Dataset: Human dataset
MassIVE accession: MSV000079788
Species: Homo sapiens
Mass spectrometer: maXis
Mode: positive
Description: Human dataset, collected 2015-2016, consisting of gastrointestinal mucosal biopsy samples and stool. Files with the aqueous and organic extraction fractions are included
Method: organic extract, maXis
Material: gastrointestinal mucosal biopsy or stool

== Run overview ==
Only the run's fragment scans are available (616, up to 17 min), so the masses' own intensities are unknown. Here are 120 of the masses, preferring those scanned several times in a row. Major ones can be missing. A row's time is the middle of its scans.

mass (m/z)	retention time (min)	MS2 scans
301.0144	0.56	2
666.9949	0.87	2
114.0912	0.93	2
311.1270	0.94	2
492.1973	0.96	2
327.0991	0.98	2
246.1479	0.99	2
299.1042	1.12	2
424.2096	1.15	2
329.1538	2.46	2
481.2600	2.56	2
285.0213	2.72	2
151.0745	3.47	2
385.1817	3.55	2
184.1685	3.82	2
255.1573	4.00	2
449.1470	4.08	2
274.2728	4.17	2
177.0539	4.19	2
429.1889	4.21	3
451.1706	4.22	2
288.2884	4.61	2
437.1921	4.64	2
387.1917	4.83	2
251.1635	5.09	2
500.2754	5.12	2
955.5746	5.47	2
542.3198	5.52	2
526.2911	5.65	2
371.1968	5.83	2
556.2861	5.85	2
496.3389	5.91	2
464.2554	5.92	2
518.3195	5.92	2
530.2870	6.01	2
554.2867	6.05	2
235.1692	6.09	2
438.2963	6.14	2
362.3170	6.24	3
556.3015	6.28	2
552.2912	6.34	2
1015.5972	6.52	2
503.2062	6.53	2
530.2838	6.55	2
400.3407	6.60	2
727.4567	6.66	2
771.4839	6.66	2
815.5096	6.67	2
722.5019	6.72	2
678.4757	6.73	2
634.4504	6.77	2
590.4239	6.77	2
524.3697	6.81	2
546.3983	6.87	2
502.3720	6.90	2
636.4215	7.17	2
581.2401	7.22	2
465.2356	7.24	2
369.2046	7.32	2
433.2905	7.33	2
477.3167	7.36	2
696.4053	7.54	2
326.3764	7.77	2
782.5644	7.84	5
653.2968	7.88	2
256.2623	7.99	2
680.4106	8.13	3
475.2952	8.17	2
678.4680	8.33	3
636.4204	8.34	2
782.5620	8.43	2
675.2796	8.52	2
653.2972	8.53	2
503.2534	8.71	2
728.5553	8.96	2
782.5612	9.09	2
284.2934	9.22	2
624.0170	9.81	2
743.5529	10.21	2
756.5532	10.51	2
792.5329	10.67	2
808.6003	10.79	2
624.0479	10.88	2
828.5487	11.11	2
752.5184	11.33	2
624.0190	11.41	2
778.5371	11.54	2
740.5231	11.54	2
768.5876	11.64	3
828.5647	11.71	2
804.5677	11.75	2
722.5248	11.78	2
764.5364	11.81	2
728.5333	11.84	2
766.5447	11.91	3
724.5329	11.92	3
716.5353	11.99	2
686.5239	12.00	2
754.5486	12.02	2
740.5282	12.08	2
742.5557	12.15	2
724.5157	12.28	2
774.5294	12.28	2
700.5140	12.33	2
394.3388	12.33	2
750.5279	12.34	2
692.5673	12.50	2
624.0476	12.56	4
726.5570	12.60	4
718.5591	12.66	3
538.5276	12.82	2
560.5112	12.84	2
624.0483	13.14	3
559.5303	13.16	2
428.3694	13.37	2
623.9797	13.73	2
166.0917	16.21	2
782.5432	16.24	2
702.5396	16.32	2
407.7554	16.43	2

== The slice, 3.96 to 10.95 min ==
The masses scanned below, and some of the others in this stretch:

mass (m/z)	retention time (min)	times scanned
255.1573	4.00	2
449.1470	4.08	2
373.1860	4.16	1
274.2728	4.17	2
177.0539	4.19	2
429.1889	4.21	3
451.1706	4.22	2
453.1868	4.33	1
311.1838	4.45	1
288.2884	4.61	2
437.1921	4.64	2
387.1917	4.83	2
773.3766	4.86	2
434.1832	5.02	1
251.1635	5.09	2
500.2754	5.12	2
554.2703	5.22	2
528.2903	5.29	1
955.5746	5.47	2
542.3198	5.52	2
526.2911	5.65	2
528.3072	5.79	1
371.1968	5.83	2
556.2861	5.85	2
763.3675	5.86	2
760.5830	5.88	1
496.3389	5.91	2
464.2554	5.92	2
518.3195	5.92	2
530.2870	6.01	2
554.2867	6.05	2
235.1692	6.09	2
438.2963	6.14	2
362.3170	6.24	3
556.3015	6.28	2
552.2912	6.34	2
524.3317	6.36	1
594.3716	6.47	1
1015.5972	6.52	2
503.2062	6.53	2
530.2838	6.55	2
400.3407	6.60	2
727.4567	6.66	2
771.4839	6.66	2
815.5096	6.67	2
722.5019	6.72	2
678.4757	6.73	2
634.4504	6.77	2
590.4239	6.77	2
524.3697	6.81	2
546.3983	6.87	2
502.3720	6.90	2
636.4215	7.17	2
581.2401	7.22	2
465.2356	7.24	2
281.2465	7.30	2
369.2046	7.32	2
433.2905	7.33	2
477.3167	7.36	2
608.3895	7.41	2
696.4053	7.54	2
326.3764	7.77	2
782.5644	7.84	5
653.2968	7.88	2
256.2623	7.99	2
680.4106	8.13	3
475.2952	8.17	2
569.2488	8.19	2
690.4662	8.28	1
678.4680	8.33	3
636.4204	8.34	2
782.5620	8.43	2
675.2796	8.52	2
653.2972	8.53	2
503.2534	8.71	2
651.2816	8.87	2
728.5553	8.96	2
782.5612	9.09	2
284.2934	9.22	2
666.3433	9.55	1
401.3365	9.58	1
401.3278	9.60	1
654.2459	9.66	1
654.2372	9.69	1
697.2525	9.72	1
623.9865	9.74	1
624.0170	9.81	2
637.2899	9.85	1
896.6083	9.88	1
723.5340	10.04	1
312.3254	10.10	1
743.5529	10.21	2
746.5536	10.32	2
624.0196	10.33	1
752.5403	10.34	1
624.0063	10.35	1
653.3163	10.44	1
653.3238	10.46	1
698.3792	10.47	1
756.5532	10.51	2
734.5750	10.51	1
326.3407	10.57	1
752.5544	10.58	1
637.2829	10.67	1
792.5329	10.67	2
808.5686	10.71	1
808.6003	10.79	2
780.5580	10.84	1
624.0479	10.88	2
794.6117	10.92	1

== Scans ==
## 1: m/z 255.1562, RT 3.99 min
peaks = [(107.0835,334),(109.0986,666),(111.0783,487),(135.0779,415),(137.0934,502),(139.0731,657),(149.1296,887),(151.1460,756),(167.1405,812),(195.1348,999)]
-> Losses from the precursor: C2H4O2 to 195.1348, C6H10O4 to 109.0986. Tentative composition C14H23O4+. This scan alone may not settle the call. Much of the strong signal is not assigned to this ion.

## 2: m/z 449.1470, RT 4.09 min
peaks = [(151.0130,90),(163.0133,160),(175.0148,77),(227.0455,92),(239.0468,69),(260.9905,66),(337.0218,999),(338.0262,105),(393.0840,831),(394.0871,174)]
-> Losses from the precursor: C4H8 to 393.0840. Tentatively CC(C)(C)c1ccc(OP2(=O)OCC3(COP(=O)(O)OC3)CO2)c(C(C)(C)C)c1 (C19H30O8P2, [M+H]+). Confidence 0.51.
Structure candidates for C19H30O8P2 [M+H]+, most likely first:
- CC(C)(C)c1ccc(OP2(=O)OCC3(COP(=O)(O)OC3)CO2)c(C(C)(C)C)c1: 51%
- not listed: 49%

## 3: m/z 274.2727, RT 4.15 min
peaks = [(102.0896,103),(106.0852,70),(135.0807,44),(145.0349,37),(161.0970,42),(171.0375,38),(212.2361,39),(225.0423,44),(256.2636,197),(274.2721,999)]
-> Losses from the precursor: H2O to 256.2636. Ion formula C16H36NO2+; adduct and structure open.

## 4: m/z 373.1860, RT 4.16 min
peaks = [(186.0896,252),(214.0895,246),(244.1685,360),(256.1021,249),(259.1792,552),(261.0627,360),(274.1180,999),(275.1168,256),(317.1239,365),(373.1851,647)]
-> Probably not a sample metabolite as such: calcium adduct ion, CaC15H31N3O5+. Confidence 0.74.

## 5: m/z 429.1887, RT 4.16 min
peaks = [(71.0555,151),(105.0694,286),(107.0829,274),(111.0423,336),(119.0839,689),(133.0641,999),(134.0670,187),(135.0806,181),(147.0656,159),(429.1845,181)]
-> Ion formula C24H29O7+; adduct and structure open. This scan alone may not settle the call.

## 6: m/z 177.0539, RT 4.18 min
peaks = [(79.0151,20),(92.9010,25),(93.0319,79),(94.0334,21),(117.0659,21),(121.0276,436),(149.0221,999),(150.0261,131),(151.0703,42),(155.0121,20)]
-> Losses from the precursor: C2H4 to 149.0221. Ion formula C10H9O3+; adduct and structure open. This scan alone may not settle the call. Confidence 0.98.
Structure candidates for C10H10O4 [M+H-H2O]+, most likely first:
- Monoethyl phthalate, CCOC(=O)c1ccccc1C(=O)O: 32%
- not listed: 68%

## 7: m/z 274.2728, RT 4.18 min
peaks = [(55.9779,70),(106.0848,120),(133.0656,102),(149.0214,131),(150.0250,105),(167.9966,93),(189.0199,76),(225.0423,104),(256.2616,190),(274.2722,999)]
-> Losses from the precursor: H2O to 256.2616. Tentative composition C16H36NO2+.

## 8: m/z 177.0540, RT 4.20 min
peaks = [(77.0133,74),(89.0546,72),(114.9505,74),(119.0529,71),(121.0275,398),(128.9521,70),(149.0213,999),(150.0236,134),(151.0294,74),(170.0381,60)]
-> Ion C10H9O3+, likely [M+H]+ of C10H8O3; structure open. Much of the strong signal is not assigned to this ion.

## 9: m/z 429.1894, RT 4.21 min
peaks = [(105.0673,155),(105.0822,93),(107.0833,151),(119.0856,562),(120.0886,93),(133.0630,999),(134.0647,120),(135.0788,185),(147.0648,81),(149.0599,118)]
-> Tentative composition C24H29O7+. Much of the strong signal is not assigned to this ion.

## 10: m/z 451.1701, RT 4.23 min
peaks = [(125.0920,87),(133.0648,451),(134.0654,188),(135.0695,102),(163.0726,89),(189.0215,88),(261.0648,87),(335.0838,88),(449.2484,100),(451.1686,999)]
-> Tentative composition C24H28NaO7+. Another ion of the same compound would help confirm this.

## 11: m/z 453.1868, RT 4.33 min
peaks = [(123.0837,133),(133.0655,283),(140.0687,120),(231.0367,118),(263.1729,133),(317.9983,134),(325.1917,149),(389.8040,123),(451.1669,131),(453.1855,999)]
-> Tentative composition C24H30NaO7+. This scan alone may not settle the call.

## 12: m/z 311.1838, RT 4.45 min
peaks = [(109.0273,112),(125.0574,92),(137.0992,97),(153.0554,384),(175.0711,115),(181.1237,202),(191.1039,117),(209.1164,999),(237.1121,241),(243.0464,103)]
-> Tentative composition C17H27O5+. Confidence 0.80.

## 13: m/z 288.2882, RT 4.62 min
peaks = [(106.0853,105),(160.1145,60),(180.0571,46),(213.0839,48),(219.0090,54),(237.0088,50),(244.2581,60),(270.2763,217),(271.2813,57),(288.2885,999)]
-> Losses from the precursor: H2O to 270.2763. Tentative composition C17H38NO2+.

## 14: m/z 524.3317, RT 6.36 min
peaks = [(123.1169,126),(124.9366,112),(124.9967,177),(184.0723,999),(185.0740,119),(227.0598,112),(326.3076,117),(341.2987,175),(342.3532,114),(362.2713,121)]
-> Tentative composition C25H51NO8P+. Confidence 0.57.

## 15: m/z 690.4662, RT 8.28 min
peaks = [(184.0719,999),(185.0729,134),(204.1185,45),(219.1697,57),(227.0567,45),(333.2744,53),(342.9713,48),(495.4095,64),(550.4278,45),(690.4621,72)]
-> Tentative composition C36H69NO9P+. Confidence 0.74.

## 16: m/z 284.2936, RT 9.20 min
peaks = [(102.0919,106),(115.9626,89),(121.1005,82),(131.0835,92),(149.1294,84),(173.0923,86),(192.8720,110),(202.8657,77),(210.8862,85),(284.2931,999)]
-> Tentative composition C18H38NO+.

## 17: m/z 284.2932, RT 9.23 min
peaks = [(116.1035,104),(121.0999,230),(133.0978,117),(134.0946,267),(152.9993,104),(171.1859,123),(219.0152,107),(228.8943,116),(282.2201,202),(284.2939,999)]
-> Tentative composition C18H38NO+.

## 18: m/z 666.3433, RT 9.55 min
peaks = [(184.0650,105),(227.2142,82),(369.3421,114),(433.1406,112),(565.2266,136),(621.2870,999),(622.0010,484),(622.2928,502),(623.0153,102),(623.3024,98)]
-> Losses from the precursor: C2H7N to 621.2870. No confident formula. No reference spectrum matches.

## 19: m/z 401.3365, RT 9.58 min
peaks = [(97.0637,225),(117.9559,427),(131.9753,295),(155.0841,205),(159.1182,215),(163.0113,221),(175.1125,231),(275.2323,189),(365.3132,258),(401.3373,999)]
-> Losses from the precursor: 2 H2O to 365.3132. Tentative composition C22H45N2O4+. The call may need more than this one scan.

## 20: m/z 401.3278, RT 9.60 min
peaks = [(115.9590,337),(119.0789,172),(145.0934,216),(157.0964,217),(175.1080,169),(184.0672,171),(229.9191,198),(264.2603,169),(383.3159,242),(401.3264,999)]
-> Losses from the precursor: H2O to 383.3159. No confident formula. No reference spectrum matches.

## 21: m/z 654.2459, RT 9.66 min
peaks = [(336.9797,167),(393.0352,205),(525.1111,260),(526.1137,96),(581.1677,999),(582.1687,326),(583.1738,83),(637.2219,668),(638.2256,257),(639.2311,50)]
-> Losses from the precursor: NH3 to 637.2219. Ranked ion formulas (unconfirmed): C33H40N3O9S+ 0.17. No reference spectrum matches.

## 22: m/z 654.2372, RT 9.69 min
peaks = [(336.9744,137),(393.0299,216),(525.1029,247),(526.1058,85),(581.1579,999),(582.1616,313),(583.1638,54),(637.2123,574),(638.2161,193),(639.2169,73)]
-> Losses from the precursor: NH3 to 637.2123. No confident formula. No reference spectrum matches.

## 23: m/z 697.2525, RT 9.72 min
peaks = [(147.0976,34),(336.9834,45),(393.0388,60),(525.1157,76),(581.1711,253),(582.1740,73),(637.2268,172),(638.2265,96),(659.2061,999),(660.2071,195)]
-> No confident formula. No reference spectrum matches.

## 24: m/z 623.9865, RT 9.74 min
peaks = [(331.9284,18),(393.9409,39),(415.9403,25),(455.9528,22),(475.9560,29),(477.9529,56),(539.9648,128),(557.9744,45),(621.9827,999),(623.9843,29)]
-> Likely inorganic or metal-containing ion. Confidence 0.80.

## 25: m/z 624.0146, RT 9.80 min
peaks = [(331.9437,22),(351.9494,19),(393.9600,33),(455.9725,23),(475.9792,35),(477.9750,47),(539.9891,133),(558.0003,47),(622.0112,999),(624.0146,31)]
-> Likely inorganic or metal-containing ion. Confidence 0.80.

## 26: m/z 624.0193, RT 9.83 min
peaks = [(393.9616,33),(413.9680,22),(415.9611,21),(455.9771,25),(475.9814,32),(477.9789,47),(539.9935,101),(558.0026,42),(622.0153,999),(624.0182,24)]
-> Likely inorganic or metal-containing ion. Confidence 0.80.

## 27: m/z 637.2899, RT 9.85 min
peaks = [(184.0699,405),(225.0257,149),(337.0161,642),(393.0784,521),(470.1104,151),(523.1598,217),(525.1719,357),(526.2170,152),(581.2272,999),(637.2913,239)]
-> Losses from the precursor: C4H8 to 581.2272. No confident formula. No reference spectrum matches.

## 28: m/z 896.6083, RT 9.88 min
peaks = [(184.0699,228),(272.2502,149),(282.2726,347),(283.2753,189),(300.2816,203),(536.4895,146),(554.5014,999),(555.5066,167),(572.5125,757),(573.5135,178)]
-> Tentative composition C49H86NO13+. Confidence 0.69.

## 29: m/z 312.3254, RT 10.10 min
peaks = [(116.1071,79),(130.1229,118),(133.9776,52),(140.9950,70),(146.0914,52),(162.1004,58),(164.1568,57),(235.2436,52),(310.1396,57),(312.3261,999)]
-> Tentative composition C20H42NO+.

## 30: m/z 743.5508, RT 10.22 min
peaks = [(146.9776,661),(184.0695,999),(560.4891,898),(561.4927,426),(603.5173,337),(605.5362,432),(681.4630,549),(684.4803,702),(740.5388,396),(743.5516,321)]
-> Losses from the precursor: C3H9N to 684.4803. No confident formula. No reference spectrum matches.

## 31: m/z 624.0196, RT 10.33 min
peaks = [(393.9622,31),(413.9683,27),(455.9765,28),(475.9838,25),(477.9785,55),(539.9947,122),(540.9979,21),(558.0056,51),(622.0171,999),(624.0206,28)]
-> Likely inorganic or metal-containing ion. Confidence 0.80.

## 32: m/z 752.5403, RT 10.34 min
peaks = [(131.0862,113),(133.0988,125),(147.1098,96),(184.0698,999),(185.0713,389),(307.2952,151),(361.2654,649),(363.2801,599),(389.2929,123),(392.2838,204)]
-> By mass alone: 131.0862 C10H11+. No confident formula. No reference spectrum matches.

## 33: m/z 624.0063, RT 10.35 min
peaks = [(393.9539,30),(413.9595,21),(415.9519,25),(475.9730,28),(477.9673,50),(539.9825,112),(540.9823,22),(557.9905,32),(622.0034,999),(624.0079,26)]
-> Likely inorganic or metal-containing ion. Confidence 0.80.

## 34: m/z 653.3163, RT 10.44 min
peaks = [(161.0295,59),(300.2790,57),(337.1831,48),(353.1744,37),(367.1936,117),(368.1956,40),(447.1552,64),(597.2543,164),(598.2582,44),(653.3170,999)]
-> Losses from the precursor: C4H8 to 597.2543. No confident formula. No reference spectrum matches.

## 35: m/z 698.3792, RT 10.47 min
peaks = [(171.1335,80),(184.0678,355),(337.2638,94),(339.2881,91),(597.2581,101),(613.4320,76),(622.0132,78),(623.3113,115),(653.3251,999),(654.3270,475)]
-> Losses from the precursor: C2H7N to 653.3251. No confident formula. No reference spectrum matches.

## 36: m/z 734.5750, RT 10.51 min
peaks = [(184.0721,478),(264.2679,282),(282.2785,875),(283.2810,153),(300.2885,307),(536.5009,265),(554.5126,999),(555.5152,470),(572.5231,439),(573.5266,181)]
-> Losses from the precursor: C6H10O5 to 572.5231, C6H12O6 to 554.5126. No confident formula. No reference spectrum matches.

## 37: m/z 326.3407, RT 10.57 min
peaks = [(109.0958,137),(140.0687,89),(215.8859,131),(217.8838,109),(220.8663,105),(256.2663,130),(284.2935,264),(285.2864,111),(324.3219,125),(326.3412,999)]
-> Losses from the precursor: C3H6 to 284.2935. Tentative composition C21H44NO+.

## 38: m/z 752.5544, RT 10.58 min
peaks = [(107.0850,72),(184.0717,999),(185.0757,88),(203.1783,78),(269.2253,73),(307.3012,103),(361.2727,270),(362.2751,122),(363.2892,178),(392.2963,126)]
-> Tentative composition C43H79NO7P+. Confidence 0.74.

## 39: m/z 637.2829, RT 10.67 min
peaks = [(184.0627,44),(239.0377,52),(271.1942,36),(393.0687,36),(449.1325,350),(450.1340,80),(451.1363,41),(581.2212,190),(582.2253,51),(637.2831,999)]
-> Losses from the precursor: C4H8 to 581.2212. No confident formula. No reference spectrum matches.

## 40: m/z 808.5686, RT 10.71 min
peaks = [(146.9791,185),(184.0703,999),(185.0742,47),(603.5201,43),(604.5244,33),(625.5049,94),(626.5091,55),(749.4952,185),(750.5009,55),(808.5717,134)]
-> Losses from the precursor: C3H9N to 749.4952. Tentative composition C42H83NO11P+. The call may need more than this one scan.

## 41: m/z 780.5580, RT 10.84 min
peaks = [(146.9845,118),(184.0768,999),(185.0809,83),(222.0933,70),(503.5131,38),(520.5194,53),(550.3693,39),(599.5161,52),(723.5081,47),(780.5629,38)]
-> Tentative composition C44H79NO8P+.

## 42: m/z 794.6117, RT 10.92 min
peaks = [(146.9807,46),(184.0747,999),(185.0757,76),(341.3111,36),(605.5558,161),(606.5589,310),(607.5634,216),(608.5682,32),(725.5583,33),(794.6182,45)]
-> Ion C46H85NO7P+, likely [M+H]+ of C46H84NO7P; structure open. Confidence 0.80. Likely class: Glycerophospholipids.

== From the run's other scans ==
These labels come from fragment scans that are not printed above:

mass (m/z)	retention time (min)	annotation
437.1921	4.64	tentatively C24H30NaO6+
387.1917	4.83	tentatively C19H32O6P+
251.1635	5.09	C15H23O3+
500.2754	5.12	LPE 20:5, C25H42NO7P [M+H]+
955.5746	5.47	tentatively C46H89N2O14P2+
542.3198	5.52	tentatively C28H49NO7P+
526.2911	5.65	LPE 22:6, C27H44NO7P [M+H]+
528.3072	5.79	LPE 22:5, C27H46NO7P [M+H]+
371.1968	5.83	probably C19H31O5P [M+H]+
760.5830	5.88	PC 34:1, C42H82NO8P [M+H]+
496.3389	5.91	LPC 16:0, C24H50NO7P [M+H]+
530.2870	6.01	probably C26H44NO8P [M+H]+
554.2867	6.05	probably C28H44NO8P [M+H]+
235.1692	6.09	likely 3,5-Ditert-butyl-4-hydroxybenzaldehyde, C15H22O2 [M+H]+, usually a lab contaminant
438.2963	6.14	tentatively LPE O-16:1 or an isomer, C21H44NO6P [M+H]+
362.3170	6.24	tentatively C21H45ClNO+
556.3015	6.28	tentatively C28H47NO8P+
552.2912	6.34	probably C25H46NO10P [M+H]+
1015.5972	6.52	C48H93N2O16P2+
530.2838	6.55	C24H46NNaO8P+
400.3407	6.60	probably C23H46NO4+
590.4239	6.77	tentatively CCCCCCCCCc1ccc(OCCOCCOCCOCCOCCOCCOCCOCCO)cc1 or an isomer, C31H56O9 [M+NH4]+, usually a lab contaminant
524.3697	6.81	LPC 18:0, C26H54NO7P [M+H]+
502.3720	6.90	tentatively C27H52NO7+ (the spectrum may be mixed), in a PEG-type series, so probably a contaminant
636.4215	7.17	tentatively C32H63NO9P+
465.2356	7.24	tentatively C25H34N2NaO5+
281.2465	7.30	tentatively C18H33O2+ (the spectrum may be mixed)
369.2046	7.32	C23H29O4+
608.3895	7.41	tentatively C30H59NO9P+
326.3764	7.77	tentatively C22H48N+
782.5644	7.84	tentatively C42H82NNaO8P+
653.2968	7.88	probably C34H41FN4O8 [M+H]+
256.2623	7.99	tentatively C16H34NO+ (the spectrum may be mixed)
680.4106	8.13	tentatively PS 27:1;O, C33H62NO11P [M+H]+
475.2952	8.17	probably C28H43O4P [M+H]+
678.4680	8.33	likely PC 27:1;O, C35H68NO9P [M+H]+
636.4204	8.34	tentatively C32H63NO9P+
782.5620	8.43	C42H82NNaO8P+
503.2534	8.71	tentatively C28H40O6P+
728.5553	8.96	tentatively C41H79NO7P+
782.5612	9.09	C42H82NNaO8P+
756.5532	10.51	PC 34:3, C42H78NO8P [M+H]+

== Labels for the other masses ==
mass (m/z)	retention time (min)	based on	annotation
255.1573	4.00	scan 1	tentatively C14H23O4+ (the spectrum may be mixed)
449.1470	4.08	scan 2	tentatively CC(C)(C)c1ccc(OP2(=O)OCC3(COP(=O)(O)OC3)CO2)c(C(C)(C)C)c1, C19H30O8P2 [M+H]+, usually a lab contaminant
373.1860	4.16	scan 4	probably a calcium adduct ion
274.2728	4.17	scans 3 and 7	probably C16H36NO2+
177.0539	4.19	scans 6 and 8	probably C10H8O3 [M+H]+ (the spectrum may be mixed)
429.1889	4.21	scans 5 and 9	probably C24H29O7+
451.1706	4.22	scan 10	tentatively C24H28NaO7+
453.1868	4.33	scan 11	tentatively C24H30NaO7+
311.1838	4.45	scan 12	tentatively C17H27O5+
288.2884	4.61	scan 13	tentatively C17H38NO2+
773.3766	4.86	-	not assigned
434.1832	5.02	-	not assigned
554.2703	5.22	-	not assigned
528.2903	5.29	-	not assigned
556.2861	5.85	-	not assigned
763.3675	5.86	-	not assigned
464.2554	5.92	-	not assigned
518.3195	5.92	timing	probably [M+Na]+ of the molecule that gives 496.3389 (LPC 16:0)
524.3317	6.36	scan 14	tentatively C25H51NO8P+
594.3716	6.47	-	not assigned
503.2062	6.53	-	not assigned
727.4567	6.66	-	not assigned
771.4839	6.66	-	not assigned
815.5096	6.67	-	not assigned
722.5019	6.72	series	likely an ethoxylated polymer, one of a series 44.026 Da apart in neutral mass
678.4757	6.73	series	likely an ethoxylated polymer, one of a series 44.026 Da apart in neutral mass
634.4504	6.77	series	likely an ethoxylated polymer, one of a series 44.026 Da apart in neutral mass
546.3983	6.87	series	likely an ethoxylated polymer, one of a series 44.026 Da apart in neutral mass
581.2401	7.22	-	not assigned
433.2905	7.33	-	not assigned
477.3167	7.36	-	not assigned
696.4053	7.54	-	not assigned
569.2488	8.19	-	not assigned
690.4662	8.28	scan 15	tentatively C36H69NO9P+
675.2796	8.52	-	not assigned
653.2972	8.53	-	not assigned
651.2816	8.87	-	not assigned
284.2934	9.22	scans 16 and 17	tentatively C18H38NO+
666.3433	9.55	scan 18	not assigned
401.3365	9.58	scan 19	tentatively C22H45N2O4+
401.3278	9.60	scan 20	not assigned
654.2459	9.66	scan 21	not assigned
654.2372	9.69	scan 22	not assigned
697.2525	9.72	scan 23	not assigned
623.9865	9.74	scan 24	probably an inorganic or metal-containing ion
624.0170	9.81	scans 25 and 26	probably an inorganic or metal-containing ion
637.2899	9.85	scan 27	not assigned
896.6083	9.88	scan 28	tentatively C49H86NO13+
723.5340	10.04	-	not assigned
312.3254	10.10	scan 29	tentatively C20H42NO+
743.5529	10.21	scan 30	not assigned
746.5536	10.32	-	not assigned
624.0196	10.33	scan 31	probably an inorganic or metal-containing ion
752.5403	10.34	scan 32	not assigned
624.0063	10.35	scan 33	probably an inorganic or metal-containing ion
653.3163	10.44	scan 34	not assigned
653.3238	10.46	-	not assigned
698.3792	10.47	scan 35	not assigned
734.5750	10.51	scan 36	not assigned
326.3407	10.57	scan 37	tentatively C21H44NO+
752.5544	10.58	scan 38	tentatively C43H79NO7P+
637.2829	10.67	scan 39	not assigned
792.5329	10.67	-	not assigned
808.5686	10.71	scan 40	tentatively C42H83NO11P+
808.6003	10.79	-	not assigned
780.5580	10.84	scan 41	tentatively C44H79NO8P+
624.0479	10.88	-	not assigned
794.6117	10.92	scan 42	probably C46H84NO7P [M+H]+

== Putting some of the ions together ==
- At 5.91 min, 2 masses probably come from one molecule, LPC 16:0 (C24H50NO7P): 496.3389 [M+H]+ and 518.3195 [M+Na]+.